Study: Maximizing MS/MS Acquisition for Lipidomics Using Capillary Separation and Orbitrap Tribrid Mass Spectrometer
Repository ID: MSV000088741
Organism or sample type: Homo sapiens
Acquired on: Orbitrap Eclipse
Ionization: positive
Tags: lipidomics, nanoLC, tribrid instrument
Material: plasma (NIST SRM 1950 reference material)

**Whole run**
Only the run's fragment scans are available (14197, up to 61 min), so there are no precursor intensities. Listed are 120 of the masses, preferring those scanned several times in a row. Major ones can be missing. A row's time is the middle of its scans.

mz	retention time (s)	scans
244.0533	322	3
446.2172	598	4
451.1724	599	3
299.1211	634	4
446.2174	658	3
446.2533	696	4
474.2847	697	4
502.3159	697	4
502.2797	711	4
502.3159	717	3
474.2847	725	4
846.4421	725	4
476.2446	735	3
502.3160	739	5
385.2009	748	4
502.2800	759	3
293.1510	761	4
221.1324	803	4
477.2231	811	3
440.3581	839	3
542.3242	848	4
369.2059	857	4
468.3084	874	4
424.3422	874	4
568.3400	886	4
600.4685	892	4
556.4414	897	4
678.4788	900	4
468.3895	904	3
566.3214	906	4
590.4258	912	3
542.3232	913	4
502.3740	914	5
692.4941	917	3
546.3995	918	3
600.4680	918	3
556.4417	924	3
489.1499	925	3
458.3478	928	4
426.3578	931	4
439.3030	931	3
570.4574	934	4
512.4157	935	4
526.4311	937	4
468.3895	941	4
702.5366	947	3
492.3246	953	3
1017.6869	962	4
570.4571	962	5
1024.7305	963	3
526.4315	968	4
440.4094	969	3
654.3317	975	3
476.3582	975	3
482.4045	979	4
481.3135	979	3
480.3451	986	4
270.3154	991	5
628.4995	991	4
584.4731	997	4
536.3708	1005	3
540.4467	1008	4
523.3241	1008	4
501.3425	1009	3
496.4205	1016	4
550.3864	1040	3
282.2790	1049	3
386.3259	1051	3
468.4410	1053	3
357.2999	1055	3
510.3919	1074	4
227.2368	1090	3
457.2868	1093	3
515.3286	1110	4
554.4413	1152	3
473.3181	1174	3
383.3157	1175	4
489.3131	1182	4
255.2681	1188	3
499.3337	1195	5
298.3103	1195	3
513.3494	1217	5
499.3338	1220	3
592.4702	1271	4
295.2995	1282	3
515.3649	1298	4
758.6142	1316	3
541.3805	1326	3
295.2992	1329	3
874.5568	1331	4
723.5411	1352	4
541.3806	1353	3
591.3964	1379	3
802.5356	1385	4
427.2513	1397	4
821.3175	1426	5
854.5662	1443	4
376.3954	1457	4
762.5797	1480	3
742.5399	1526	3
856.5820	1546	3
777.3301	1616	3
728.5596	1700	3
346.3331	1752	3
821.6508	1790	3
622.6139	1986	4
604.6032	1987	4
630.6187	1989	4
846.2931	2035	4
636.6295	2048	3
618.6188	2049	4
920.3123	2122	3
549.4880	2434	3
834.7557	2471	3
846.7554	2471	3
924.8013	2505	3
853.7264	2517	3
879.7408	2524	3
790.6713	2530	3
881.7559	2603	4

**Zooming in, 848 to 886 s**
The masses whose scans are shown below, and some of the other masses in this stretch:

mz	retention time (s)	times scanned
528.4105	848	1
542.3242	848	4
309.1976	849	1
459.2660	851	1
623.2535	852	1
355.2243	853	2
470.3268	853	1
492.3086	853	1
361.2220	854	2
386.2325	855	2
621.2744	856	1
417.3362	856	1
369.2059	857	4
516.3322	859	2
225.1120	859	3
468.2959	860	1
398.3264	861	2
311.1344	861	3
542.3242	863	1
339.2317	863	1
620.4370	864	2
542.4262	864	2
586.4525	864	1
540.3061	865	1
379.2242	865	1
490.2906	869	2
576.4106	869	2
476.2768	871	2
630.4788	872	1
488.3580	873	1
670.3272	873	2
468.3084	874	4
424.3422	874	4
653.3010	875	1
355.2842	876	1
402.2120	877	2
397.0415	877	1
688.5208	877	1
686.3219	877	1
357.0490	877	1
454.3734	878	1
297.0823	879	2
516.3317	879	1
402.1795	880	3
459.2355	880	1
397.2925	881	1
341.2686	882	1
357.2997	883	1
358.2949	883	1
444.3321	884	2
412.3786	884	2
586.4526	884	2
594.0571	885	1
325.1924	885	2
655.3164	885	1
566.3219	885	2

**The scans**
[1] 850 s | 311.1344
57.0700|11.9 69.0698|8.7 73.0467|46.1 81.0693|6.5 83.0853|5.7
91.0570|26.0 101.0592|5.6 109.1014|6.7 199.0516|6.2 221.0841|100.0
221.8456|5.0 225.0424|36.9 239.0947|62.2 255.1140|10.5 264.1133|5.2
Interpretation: Reads as siloxane background ion.

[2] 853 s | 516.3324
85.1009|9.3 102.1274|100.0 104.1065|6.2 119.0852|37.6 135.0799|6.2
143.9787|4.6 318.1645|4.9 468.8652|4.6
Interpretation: Candidate ion formulas, none certain: C30H46NO6+, score 0.86. If C30H46NO6+: assigned ions: 135.0799 C9H11O+, 119.0852 C9H11+, 104.1065 C5H14NO+, 102.1274 C6H16N+, 85.1009 C6H13+.

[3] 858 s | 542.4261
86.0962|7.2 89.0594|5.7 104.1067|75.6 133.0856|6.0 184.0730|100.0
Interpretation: Small ions: 133.0856 C6H13O3+, 104.1067 C5H14NO+, 89.0594 C4H9O2+, 86.0962 C5H12N+. Often a marker: 104.1067 (choline); isomers are possible.

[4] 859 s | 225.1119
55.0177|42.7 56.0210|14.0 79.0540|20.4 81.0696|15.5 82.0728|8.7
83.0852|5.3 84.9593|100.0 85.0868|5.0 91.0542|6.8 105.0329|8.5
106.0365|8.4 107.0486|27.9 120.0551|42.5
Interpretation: The ion is C12H17O4+. A better scan would help confirm this. Some main peaks are unassigned, so the spectrum may be mixed.

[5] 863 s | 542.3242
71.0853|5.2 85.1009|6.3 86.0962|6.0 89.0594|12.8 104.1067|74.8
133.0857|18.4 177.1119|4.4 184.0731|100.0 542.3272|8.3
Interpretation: Fragments are those of a lysophosphatidylcholine. Mass fits LPC 20:5, C28H48NO7P, as [M+H]+.
Peak assignments:
- m/z 542.3272 C28H49NO7P+ precursor
- m/z 184.0731 C5H15NO4P+
- m/z 104.1067 C5H14NO+
- m/z 86.0962 C5H12N+
- m/z 85.1009 C6H13+
- m/z 71.0853 C5H11+

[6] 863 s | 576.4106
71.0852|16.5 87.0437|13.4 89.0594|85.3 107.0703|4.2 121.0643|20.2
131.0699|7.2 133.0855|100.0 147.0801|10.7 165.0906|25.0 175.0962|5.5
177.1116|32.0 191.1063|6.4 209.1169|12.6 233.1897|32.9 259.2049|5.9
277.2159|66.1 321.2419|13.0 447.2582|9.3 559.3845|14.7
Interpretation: Tentatively Anapoe-X-114, CC(C)(C)CC(C)(C)c1ccc(OCCOCCOCCOCCOCCOCCOCCOCCO)cc1 (C30H54O9, [M+NH4]+).
Peak assignments:
- m/z 559.3845 C30H55O9+ (NH3 lost)
- m/z 447.2582 C22H39O9+
- m/z 277.2159 C18H29O2+
- m/z 259.2049 C18H27O+
- m/z 233.1897 C16H25O+
- m/z 209.1169 C12H17O3+
- m/z 191.1063 C12H15O2+
- m/z 177.1116 C8H17O4+
- m/z 175.0962 C8H15O4+
- m/z 165.0906 C10H13O2+
- m/z 147.0801 C10H11O+
- m/z 133.0855 C6H13O3+
- m/z 131.0699 C6H11O3+
- m/z 121.0643 C8H9O+
- m/z 107.0703 C4H11O3+
- m/z 89.0594 C4H9O2+
- m/z 87.0437 C4H7O2+
- m/z 71.0852 C5H11+
Chance of each structure for C30H54O9 [M+NH4]+:
- Anapoe-X-114, CC(C)(C)CC(C)(C)c1ccc(OCCOCCOCCOCCOCCOCCOCCOCCO)cc1, p=0.52
- CCCCCCCCc1ccc(OCCOCCOCCOCCOCCOCCOCCOCCO)cc1, p=0.11
- not listed, p=0.37

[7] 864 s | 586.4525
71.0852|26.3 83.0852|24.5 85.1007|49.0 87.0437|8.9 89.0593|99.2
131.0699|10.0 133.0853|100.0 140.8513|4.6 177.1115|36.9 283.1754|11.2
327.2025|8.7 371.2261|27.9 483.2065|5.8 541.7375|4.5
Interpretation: Tentatively CCCCCCCCCCCOCCOCCOCCOCCOCCOCCOCCOCCOCCO or a related isomer (C29H60O10, [M+NH4]+). Class: Organooxygen compounds.
Peak assignments:
- m/z 371.2261 C16H35O9+
- m/z 283.1754 C12H27O7+
- m/z 177.1115 C8H17O4+
- m/z 133.0853 C6H13O3+
- m/z 131.0699 C6H11O3+
- m/z 89.0593 C4H9O2+
- m/z 87.0437 C4H7O2+
- m/z 85.1007 C6H13+
- m/z 83.0852 C6H11+
- m/z 71.0852 C5H11+
Chance of each structure for C29H60O10 [M+NH4]+:
- CCCCCCCCCCCOCCOCCOCCOCCOCCOCCOCCOCCOCCO, p=0.39
- not listed, p=0.61

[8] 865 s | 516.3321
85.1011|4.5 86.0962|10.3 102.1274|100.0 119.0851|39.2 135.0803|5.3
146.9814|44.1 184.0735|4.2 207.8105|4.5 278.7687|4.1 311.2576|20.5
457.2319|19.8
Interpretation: Small ions: 135.0803 C9H11O+, 119.0851 C9H11+, 102.1274 C6H16N+, 86.0962 C5H12N+.

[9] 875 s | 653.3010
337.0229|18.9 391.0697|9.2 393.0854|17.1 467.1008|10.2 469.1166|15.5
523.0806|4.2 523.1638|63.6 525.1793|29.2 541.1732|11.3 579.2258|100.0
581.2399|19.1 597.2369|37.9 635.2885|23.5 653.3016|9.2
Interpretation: Neutral losses: H2O to 635.2885, C4H8 to 597.2369. Candidate ion formulas, none certain: C29H49O16+, score 0.77; C42H41N2O5+, score 0.18. Top candidate: [M+H]+ of C29H48O16. If C29H49O16+: fragment formulas: 635.2885 C29H47O15+, 597.2369 C25H41O16+, 579.2258 C25H39O15+, 541.1732 C21H33O16+, 525.1793 C21H33O15+, 523.1638 C21H31O15+, 469.1166 C17H25O15+, 467.1008 C17H23O15+, 393.0854 C11H21O15+, 391.0697 C11H19O15+.

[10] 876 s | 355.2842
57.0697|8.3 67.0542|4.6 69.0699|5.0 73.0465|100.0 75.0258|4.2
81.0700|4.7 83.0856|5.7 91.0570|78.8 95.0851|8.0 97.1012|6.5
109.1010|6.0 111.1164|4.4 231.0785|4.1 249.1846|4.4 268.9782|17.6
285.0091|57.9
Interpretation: Reads as siloxane background ion.

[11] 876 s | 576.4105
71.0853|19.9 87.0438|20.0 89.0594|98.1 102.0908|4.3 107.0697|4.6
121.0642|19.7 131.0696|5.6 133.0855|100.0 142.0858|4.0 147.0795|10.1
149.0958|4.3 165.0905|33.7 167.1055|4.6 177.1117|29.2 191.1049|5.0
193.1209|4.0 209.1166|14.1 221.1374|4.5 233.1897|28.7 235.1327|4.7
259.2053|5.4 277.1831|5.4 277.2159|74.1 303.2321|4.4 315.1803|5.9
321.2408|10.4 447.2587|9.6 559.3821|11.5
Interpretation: Tentatively Anapoe-X-114, CC(C)(C)CC(C)(C)c1ccc(OCCOCCOCCOCCOCCOCCOCCOCCO)cc1 (C30H54O9, [M+NH4]+).
Peak assignments:
- m/z 559.3821 C30H55O9+ (NH3 lost)
- m/z 447.2587 C22H39O9+
- m/z 315.1803 C16H27O6+
- m/z 303.2321 C20H31O2+
- m/z 277.2159 C18H29O2+
- m/z 259.2053 C18H27O+
- m/z 235.1327 C14H19O3+
- m/z 233.1897 C16H25O+
- m/z 221.1374 C10H21O5+
- m/z 209.1166 C12H17O3+
- m/z 193.1209 C12H17O2+
- m/z 177.1117 C8H17O4+
- m/z 167.1055 C10H15O2+
- m/z 165.0905 C10H13O2+
- m/z 149.0958 C10H13O+
- m/z 147.0795 C10H11O+
- m/z 133.0855 C6H13O3+
- m/z 131.0696 C6H11O3+
- m/z 121.0642 C8H9O+
- m/z 107.0697 C4H11O3+
- m/z 89.0594 C4H9O2+
- m/z 87.0438 C4H7O2+
- m/z 71.0853 C5H11+
Chance of each structure for C30H54O9 [M+NH4]+:
- Anapoe-X-114, CC(C)(C)CC(C)(C)c1ccc(OCCOCCOCCOCCOCCOCCOCCOCCO)cc1, p=0.52
- CCCCCCCCc1ccc(OCCOCCOCCOCCOCCOCCOCCOCCO)cc1, p=0.11
- not listed, p=0.37

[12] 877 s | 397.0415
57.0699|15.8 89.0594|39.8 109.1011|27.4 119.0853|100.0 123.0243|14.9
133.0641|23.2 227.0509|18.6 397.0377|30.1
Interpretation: Small ions: 119.0853 C9H11+, 109.1011 C8H13+, 89.0594 C4H9O2+, 57.0699 C4H9+. Often a marker: 89.0594 (polyethylene glycol unit); isomers are possible.

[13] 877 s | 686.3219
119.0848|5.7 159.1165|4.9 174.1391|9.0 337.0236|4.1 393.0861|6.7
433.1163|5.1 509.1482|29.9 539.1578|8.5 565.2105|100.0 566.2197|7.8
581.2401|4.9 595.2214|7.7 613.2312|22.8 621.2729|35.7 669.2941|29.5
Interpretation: Neutral losses: NH3 to 669.2941. Small ions: 119.0848 C9H11+.

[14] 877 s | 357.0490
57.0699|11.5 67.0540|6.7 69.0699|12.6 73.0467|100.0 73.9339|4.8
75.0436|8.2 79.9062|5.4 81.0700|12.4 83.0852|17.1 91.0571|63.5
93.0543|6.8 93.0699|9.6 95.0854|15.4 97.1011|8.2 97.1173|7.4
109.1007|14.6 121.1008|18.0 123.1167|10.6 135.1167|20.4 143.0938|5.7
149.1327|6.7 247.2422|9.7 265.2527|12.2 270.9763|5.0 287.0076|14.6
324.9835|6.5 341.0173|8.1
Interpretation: Reads as siloxane background ion.

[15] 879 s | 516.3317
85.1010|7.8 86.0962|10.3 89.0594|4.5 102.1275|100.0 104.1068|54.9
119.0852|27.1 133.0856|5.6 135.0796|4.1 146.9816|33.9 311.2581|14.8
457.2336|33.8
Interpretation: Small ions: 133.0856 C6H13O3+, 119.0852 C9H11+, 104.1068 C5H14NO+, 102.1275 C6H16N+, 86.0962 C5H12N+, 85.1010 C6H13+. Often a marker: 104.1068 (choline); isomers are possible.

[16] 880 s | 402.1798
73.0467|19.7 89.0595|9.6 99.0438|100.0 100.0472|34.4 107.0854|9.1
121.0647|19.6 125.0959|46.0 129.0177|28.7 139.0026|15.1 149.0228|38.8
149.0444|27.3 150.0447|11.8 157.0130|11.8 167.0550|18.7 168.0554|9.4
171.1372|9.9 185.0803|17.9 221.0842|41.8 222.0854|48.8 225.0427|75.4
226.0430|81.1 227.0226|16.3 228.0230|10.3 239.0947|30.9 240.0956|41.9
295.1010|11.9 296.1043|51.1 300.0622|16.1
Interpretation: Small ions: 171.1372 C10H19O2+, 168.0554 C10H6N3+, 157.0130 C6H5O5+, 149.0444 C5H9O5+, 129.0177 C5H5O4+, 125.0959 C8H13O+, 121.0647 C8H9O+, 107.0854 C8H11+, 99.0438 C5H7O2+, 89.0595 C4H9O2+.

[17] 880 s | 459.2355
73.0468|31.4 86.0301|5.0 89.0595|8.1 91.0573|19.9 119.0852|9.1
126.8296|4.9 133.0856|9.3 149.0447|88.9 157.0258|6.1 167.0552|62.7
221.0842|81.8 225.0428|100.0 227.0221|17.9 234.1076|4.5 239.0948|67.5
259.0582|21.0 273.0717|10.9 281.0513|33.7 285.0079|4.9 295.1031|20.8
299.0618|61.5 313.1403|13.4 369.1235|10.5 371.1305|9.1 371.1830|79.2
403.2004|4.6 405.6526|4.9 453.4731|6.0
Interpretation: Small ions: 133.0856 C6H13O3+, 119.0852 C9H11+, 89.0595 C4H9O2+.

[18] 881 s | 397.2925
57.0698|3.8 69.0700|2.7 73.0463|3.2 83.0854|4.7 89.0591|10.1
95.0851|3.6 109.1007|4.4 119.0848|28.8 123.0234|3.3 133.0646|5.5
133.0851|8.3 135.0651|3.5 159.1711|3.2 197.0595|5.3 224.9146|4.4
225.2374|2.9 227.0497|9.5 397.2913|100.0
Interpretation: Small ions: 135.0651 C5H11O4+, 119.0848 C9H11+, 109.1007 C8H13+, 95.0851 C7H11+, 89.0591 C4H9O2+, 83.0854 C6H11+, 69.0700 C5H9+, 57.0698 C4H9+. Often a marker: 89.0591 (polyethylene glycol unit); isomers are possible.

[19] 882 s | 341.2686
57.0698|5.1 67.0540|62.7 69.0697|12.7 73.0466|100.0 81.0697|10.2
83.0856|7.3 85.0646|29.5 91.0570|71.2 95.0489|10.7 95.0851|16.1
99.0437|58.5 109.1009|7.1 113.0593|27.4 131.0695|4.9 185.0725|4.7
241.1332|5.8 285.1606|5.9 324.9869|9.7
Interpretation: Ion C20H37O4+, likely [M+H]+ of C20H36O4; structure open.
Peak assignments:
- m/z 131.0695 C6H11O3+
- m/z 113.0593 C6H9O2+
- m/z 109.1009 C8H13+
- m/z 99.0437 C5H7O2+
- m/z 95.0851 C7H11+
- m/z 95.0489 C6H7O+
- m/z 85.0646 C5H9O+
- m/z 83.0856 C6H11+
- m/z 81.0697 C6H9+
- m/z 69.0697 C5H9+
- m/z 67.0540 C5H7+
- m/z 57.0698 C4H9+

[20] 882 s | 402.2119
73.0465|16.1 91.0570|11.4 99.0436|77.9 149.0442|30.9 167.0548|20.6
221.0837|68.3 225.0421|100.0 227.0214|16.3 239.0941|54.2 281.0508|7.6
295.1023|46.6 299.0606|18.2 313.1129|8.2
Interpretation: Reads as siloxane background ion.

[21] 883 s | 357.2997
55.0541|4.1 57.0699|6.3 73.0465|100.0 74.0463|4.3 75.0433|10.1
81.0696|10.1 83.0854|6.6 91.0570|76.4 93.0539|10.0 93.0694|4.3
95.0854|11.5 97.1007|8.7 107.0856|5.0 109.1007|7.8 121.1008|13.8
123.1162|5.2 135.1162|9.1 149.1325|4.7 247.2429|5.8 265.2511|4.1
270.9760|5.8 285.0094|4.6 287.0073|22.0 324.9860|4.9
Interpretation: Tentative composition C21H41O4+. Some main peaks are unassigned, so the spectrum may be mixed.

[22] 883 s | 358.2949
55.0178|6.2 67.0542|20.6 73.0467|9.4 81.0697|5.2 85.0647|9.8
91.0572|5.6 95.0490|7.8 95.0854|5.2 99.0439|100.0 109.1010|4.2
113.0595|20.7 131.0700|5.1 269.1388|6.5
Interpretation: Appears at about the same time as scan 19, and the two masses fit one molecule, C20H36O4, as [M+H]+ there and [M+NH4]+ here. That would make the ion C20H40NO4+.
Peak assignments:
- m/z 131.0700 C6H11O3+
- m/z 113.0595 C6H9O2+
- m/z 109.1010 C8H13+
- m/z 99.0439 C5H7O2+
- m/z 95.0854 C7H11+
- m/z 95.0490 C6H7O+
- m/z 85.0647 C5H9O+
- m/z 81.0697 C6H9+
- m/z 67.0542 C5H7+
- m/z 55.0178 C3H3O+
Chance of each structure for C20H36O4 [M+NH4]+:
- C=CC(=O)OCCOC(=O)CCCCCCCCCCCCCC (in silico), p=0.14
- not listed, p=0.86

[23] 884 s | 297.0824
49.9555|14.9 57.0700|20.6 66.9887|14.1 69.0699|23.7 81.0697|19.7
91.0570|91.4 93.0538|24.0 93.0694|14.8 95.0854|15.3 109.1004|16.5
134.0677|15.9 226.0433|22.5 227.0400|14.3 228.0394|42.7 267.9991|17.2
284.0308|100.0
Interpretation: Small ions: 95.0854 C7H11+, 93.0694 C7H9+, 93.0538 C3H9O3+, 81.0697 C6H9+, 69.0699 C5H9+, 57.0700 C4H9+.

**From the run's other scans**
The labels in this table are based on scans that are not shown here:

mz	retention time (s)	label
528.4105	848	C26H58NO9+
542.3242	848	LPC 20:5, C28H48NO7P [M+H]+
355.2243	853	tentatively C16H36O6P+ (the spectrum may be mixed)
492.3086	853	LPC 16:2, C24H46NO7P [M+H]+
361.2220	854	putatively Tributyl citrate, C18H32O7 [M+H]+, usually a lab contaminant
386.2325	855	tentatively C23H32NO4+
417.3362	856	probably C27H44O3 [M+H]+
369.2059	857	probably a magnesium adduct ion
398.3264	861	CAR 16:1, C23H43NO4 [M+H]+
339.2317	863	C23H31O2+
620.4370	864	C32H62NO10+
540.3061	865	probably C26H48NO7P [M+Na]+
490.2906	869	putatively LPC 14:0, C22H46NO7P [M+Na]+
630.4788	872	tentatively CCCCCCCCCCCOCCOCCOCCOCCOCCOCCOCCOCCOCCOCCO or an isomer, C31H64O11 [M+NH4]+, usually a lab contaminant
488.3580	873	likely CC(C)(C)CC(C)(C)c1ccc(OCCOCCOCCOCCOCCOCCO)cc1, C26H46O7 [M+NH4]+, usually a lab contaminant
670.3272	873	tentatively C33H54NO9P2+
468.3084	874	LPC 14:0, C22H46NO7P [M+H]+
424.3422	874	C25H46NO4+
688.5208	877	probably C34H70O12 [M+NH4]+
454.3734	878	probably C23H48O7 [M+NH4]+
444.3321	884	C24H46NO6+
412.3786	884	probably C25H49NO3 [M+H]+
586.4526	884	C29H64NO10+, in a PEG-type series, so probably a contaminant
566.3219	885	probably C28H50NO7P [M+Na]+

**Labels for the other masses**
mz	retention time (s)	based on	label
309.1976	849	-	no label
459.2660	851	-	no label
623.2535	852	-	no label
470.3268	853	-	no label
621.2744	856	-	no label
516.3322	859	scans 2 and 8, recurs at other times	no label (perhaps background, or a peak's tail)
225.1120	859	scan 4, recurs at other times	probably C12H17O4+ (the spectrum may be mixed) (perhaps background, or a peak's tail)
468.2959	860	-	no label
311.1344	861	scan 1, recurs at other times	probably a siloxane background ion (perhaps background, or a peak's tail)
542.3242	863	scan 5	LPC 20:5, C28H48NO7P [M+H]+
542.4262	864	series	likely a PEG-type polymer or detergent, in a series with steps of C2H4O
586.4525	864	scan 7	tentatively CCCCCCCCCCCOCCOCCOCCOCCOCCOCCOCCOCCOCCO or an isomer, C29H60O10 [M+NH4]+, usually a lab contaminant
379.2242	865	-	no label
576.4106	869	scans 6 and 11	tentatively Anapoe-X-114, C30H54O9 [M+NH4]+, usually a lab contaminant
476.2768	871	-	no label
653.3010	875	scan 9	no label
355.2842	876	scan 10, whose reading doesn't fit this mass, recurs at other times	no label (perhaps background, or a peak's tail)
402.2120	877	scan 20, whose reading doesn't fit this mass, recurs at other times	no label (perhaps background, or a peak's tail)
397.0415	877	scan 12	no label
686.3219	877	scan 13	no label
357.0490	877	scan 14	probably a siloxane background ion
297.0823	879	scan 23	no label
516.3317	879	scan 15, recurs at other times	no label (perhaps background, or a peak's tail)
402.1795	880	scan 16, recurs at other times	no label (perhaps background, or a peak's tail)
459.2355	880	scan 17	no label
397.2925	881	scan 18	no label
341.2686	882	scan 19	probably C20H36O4 [M+H]+
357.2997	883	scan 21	tentatively C21H41O4+ (the spectrum may be mixed)
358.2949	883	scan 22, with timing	probably [M+NH4]+ of the molecule that gives 341.2686 (C20H36O4)
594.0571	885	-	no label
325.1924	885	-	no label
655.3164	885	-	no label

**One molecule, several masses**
- At 882 s, 2 masses probably come from one molecule, C20H36O4: 341.2686 [M+H]+ and 358.2949 [M+NH4]+.